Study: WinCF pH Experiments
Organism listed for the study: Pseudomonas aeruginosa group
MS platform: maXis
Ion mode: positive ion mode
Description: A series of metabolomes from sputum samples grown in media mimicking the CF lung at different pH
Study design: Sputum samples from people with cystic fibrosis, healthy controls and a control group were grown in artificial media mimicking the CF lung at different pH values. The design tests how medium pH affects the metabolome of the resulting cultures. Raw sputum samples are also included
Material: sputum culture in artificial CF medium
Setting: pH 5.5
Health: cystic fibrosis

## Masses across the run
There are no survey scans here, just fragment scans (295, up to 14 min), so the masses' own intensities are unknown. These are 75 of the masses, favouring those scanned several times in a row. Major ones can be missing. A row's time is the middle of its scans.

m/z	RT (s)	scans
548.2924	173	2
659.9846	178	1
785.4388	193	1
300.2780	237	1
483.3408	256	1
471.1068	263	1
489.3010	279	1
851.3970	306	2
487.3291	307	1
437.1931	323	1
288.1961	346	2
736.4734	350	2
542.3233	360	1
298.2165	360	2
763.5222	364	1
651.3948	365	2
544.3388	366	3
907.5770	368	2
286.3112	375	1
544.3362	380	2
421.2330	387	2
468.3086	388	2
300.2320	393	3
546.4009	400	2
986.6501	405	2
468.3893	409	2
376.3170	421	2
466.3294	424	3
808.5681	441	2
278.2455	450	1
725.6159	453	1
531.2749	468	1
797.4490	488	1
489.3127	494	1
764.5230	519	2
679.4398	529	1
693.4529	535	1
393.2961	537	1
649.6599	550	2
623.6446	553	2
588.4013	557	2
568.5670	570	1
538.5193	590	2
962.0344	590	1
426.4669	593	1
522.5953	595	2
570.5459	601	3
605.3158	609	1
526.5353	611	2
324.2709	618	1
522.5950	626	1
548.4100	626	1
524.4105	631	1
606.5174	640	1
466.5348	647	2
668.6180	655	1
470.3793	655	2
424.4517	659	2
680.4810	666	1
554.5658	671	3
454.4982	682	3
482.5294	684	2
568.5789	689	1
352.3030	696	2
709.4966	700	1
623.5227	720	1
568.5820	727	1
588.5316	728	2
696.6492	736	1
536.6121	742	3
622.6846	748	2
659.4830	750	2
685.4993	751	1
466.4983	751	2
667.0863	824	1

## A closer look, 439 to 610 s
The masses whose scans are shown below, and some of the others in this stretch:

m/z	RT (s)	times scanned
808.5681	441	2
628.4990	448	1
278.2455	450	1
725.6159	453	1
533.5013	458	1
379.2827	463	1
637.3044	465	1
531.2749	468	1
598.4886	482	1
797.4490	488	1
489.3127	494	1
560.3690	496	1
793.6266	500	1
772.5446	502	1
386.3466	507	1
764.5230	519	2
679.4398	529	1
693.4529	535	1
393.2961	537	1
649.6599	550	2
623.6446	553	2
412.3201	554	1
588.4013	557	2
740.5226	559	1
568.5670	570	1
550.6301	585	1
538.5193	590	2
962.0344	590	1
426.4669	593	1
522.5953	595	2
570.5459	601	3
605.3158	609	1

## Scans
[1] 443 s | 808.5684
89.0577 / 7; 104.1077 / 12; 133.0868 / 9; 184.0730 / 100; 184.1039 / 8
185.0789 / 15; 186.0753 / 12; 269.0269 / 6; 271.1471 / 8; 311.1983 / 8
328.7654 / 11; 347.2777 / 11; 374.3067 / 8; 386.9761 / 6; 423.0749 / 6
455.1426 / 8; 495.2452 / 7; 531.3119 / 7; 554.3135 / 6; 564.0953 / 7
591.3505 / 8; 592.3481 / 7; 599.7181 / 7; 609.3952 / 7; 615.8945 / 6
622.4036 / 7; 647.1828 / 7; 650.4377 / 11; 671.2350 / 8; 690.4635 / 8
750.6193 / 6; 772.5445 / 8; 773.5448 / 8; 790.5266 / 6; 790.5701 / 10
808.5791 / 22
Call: C42H83NO11P+; most likely C42H82NO11P as [M+H]+. No structure assigned. Estimated probability 0.79.
Peaks:
- 772.5445 = C42H79NO9P+
- 650.4377 = C33H65NO9P+
- 622.4036 = C31H61NO9P+
- 374.3067 = C24H40NO2+
- 347.2777 = C19H39O5+
- 269.0269 = C4H14O11P+
- 184.0730 = C5H15NO4P+
- 104.1077 = C5H14NO+
Structure candidates, most likely first:
- CCCCCCCCCCCCCCCC(=O)OCC(COP(=O)([O-])OCC[N+](C)(C)C)OC(=O)CCCCCCCC1OOC(CCCCCCCC)O1 as [M+H]+ (0.38)
- CCCCCCCCCCCCCCCC(=O)OCC(COP(=O)(O)OCC[N+](C)(C)C)OC(=O)CCCCCCCC1OOOC1CCCCCCCC as [M]+ (0.08)
- not listed (0.54)

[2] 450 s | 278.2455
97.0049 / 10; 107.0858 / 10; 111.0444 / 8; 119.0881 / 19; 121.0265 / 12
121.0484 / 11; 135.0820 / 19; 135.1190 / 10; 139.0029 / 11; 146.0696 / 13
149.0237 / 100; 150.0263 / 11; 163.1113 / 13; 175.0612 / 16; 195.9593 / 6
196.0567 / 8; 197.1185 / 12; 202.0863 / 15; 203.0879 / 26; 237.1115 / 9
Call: No confident match or formula.

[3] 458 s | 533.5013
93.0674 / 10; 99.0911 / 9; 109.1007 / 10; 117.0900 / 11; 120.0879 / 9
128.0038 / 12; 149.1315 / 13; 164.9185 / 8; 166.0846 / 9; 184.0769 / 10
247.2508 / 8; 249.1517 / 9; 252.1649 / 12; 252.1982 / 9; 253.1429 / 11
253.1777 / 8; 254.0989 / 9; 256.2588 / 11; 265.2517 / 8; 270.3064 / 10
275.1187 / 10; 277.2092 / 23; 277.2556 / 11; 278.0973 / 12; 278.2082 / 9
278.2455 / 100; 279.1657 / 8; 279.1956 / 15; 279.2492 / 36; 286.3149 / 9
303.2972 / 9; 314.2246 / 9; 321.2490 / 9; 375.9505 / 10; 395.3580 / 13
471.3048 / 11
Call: By mass alone: 149.1315 C11H17+, 109.1007 C8H13+, 99.0911 C5H11N2+.

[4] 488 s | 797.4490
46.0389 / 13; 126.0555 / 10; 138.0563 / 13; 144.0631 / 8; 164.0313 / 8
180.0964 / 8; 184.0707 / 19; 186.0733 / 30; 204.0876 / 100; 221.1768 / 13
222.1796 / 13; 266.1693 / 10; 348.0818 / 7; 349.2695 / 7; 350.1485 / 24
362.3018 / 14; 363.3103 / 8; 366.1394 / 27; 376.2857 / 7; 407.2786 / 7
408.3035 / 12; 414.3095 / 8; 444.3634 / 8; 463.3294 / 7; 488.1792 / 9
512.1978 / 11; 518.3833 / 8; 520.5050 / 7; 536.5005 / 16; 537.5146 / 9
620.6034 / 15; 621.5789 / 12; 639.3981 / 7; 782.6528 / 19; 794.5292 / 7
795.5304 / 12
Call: By mass alone: 126.0555 C6H8NO2+.

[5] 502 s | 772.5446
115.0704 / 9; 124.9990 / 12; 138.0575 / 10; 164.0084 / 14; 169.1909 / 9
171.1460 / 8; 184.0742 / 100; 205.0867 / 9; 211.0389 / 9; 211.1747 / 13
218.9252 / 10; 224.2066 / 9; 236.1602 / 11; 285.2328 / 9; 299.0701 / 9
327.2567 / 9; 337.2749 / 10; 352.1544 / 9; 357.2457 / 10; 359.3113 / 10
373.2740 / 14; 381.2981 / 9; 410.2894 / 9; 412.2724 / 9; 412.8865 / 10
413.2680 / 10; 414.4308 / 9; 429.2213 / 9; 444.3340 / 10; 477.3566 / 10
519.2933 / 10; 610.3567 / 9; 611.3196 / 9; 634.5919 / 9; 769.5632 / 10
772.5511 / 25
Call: Tentatively the lipid PC 34:3;O (C42H78NO9P, [M+H]+). This scan alone may not settle the call. Estimated probability 0.68.
Peaks:
- 772.5511 = precursor
- 477.3566 = C29H49O5+
- 444.3340 = C24H46NO6+
- 414.4308 = C26H56NO2+
- 410.2894 = C23H40NO5+
- 381.2981 = C23H41O4+
- 373.2740 = C24H37O3+
- 357.2457 = C26H31N+•
- 352.1544 = C21H22NO4+
- 337.2749 = C21H37O3+
- 211.0389 = C13H7O3+
- 205.0867 = C12H13O3+
- 184.0742 = C5H15NO4P+
- 124.9990 = C2H6O4P+

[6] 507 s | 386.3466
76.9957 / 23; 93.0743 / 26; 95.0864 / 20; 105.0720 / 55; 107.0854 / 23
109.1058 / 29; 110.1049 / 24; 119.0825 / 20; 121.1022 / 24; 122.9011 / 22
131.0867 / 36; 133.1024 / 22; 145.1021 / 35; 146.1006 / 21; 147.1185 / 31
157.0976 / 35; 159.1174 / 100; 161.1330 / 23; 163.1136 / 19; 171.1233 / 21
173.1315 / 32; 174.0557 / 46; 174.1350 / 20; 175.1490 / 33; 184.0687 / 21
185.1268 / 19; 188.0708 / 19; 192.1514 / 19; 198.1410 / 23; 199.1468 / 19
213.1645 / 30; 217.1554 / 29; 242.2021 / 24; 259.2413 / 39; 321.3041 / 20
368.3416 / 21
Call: By mass alone: 171.1233 C7H15N4O+, 161.1330 C12H17+, 159.1174 C12H15+, 145.1021 C11H13+, 107.0854 C8H11+, 95.0864 C7H11+.

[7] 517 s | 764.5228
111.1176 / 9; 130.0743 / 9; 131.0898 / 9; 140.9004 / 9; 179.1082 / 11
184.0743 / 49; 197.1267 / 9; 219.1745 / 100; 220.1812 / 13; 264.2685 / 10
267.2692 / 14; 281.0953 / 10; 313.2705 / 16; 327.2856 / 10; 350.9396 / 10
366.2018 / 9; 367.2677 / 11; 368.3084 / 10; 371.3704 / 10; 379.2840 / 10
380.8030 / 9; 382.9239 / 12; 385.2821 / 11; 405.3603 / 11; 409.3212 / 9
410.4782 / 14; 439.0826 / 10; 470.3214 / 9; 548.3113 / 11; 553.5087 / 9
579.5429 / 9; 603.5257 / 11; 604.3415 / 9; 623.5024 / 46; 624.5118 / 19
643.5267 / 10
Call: Best ion formula, uncertain: C43H75NO8P+. Estimated probability 0.90.
Peaks:
- 643.5267 = C41H71O5+
- 624.5118 = C37H71NO4P+
- 623.5024 = C41H67O4+
- 548.3113 = C30H47NO6P+
- 470.3214 = C22H49NO7P+
- 405.3603 = C26H47NO2+•
- 379.2840 = C23H39O4+
- 366.2018 = C16H33NO6P+
- 281.0953 = C21H13O+
- 267.2692 = C18H35O+
- 264.2685 = C18H34N+
- 219.1745 = C15H23O+
- 111.1176 = C8H15+

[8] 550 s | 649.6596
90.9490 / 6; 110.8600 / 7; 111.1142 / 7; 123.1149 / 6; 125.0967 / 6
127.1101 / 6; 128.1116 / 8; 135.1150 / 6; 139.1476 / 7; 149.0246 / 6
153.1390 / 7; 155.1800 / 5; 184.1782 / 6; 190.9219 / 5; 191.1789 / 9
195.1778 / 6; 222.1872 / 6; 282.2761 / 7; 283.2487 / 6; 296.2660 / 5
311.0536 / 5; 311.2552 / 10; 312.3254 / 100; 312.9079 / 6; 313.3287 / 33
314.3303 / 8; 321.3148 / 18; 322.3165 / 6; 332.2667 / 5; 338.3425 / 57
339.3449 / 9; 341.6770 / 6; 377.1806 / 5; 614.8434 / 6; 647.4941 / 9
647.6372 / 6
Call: By mass alone: 155.1800 C11H23+, 153.1390 C9H17N2+, 139.1476 C10H19+, 125.0967 C8H13O+.

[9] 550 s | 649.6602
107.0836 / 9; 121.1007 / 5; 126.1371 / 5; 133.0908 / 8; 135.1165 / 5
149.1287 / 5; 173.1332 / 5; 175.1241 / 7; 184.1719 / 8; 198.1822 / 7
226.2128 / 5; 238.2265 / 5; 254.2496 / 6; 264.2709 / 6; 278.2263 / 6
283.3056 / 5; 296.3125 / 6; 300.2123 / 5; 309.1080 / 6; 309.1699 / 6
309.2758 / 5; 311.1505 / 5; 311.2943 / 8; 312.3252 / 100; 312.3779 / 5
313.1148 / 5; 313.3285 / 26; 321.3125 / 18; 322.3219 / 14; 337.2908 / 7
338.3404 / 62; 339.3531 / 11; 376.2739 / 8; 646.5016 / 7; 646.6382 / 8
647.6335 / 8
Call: Best ion formula, uncertain: C42H85N2O2+. Estimated probability 0.54.
Peaks:
- 338.3404 = C22H44NO+
- 312.3252 = C20H42NO+
- 311.2943 = C20H39O2+
- 173.1332 = C13H17+
- 149.1287 = C6H17N2O2+
- 135.1165 = C10H15+
- 121.1007 = C9H13+

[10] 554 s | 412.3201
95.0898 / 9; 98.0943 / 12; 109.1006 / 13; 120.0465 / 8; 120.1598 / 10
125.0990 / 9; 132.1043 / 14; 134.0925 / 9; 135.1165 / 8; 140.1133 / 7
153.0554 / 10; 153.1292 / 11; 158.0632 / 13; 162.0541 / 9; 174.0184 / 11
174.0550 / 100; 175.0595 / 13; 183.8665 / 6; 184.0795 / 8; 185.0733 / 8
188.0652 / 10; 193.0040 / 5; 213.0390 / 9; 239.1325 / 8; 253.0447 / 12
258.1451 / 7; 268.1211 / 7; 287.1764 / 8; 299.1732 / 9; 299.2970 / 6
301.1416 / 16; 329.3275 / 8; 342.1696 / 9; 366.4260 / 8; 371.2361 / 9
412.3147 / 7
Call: The ion is C27H42NO2+.

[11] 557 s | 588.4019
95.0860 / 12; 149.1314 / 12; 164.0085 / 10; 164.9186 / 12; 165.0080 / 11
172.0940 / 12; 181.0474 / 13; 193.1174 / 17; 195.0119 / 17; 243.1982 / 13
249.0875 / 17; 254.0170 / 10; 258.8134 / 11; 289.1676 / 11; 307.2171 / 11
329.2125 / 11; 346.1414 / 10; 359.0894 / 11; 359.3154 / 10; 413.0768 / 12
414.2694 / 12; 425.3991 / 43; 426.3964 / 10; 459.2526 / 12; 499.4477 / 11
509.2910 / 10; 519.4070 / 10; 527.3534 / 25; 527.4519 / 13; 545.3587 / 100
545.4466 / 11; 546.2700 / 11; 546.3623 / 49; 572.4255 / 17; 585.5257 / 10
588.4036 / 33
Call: Tentatively the lipid PE O-24:0 (C29H60NO7P, [M+Na]+). This scan alone may not settle the call. Estimated probability 0.51.
Peaks:
- 588.4036 = precursor
- 545.3587 = C27H55NaO7P+
- 426.3964 = C26H52NO3+
- 425.3991 = C27H53O3+
- 359.3154 = C21H43O4+
- 243.1982 = C17H25N+•
- 172.0940 = C6H15NNaO3+
- 164.0085 = C2H8NNaO4P+
- 149.1314 = C11H17+
- 95.0860 = C7H11+

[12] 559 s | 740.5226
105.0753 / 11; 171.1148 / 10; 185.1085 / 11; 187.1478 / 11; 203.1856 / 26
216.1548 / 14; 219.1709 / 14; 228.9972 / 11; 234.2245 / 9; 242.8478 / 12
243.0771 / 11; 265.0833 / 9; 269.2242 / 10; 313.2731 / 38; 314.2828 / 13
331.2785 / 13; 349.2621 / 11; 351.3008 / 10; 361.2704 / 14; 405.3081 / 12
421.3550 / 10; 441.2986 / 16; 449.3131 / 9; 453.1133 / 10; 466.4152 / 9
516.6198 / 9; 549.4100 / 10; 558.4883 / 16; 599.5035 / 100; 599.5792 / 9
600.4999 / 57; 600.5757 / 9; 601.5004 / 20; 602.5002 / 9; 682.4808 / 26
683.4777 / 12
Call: PE 36:4, C41H74NO8P, [M+H]+; phosphatidylethanolamine by its class-specific fragments. Sum composition; the individual chains are not resolved.
Peaks:
- 682.4808 = C38H69NO7P+
- 600.4999 = C38H66NO4+
- 599.5035 = C39H67O4+
- 558.4883 = C36H64NO3+
- 441.2986 = C21H46O7P+
- 351.3008 = C19H44O3P+
- 349.2621 = C21H35NO3+•
- 314.2828 = C22H36N+
- 313.2731 = C19H37O3+
- 269.2242 = C20H29+
- 265.0833 = C10H18O6P+
- 243.0771 = C11H16O4P+
- 187.1478 = C14H19+

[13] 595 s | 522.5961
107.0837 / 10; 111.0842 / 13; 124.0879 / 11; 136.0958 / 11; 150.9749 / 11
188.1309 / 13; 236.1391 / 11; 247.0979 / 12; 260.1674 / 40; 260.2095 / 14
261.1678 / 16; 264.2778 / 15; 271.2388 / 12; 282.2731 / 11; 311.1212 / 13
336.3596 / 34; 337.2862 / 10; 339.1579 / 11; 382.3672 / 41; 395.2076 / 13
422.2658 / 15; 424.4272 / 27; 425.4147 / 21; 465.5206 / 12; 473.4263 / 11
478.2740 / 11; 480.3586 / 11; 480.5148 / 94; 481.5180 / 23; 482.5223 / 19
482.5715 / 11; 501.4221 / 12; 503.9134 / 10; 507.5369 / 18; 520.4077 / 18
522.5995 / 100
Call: Best ion formula, uncertain: C36H76N+. This scan alone may not settle the call. Some main peaks are unassigned, so the spectrum may be mixed.

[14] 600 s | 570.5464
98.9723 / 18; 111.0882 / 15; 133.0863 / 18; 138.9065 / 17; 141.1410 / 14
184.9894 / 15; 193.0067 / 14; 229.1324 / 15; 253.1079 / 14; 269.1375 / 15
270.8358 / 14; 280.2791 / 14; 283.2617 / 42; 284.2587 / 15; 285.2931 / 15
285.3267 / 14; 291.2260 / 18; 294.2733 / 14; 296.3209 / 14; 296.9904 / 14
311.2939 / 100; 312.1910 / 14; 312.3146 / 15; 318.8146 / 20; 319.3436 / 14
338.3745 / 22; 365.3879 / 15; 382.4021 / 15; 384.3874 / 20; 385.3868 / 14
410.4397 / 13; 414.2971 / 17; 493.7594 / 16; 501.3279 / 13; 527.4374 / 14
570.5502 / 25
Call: By mass alone: 133.0863 C6H13O3+. Often a marker: 133.0863 (polyethylene glycol unit); isomers are possible. Ranked ion formulas (unconfirmed): C35H72NO4+ 0.27.

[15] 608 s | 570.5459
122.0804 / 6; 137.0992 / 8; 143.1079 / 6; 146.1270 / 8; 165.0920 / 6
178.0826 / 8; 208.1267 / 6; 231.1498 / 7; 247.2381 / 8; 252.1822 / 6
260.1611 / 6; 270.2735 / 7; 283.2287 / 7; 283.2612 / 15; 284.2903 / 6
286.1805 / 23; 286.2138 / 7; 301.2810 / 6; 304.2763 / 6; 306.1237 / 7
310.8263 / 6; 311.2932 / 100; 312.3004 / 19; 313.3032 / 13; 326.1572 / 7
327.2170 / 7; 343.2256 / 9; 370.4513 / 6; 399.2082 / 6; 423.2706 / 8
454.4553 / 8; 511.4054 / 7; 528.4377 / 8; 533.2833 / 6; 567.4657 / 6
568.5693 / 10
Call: Ranked ion formulas (unconfirmed): C35H72NO4+ 0.61. Top candidate: [M+NH4]+ of C35H68O4. If C35H72NO4+: assigned ions: 311.2932 C20H39O2+, 283.2612 C18H35O2+.

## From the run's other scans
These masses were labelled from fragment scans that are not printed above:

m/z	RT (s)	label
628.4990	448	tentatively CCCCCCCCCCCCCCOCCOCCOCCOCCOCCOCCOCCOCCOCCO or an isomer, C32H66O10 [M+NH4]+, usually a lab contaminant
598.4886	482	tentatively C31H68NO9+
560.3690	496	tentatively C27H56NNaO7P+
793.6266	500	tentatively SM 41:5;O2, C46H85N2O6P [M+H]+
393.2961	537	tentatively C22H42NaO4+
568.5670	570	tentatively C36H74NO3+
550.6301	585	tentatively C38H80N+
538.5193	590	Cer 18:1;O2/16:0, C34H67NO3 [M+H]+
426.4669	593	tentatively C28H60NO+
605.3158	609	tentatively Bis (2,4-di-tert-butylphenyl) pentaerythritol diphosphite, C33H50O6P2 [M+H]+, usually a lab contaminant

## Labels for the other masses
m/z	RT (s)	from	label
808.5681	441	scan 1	probably C42H82NO11P [M+H]+
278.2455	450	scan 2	unlabelled
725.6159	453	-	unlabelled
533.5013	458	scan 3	unlabelled
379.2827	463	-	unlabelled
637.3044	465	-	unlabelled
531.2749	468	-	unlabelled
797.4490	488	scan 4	unlabelled
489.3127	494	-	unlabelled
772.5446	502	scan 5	tentatively PC 34:3;O, C42H78NO9P [M+H]+
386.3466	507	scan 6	unlabelled
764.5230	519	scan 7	tentatively C43H75NO8P+
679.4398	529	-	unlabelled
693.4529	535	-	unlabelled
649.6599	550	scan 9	tentatively C42H85N2O2+
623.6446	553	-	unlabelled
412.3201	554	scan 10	probably C27H42NO2+
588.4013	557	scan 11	tentatively PE O-24:0, C29H60NO7P [M+Na]+
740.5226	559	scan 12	PE 36:4, C41H74NO8P [M+H]+
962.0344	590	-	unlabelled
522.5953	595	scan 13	tentatively C36H76N+ (the spectrum may be mixed)
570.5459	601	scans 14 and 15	unlabelled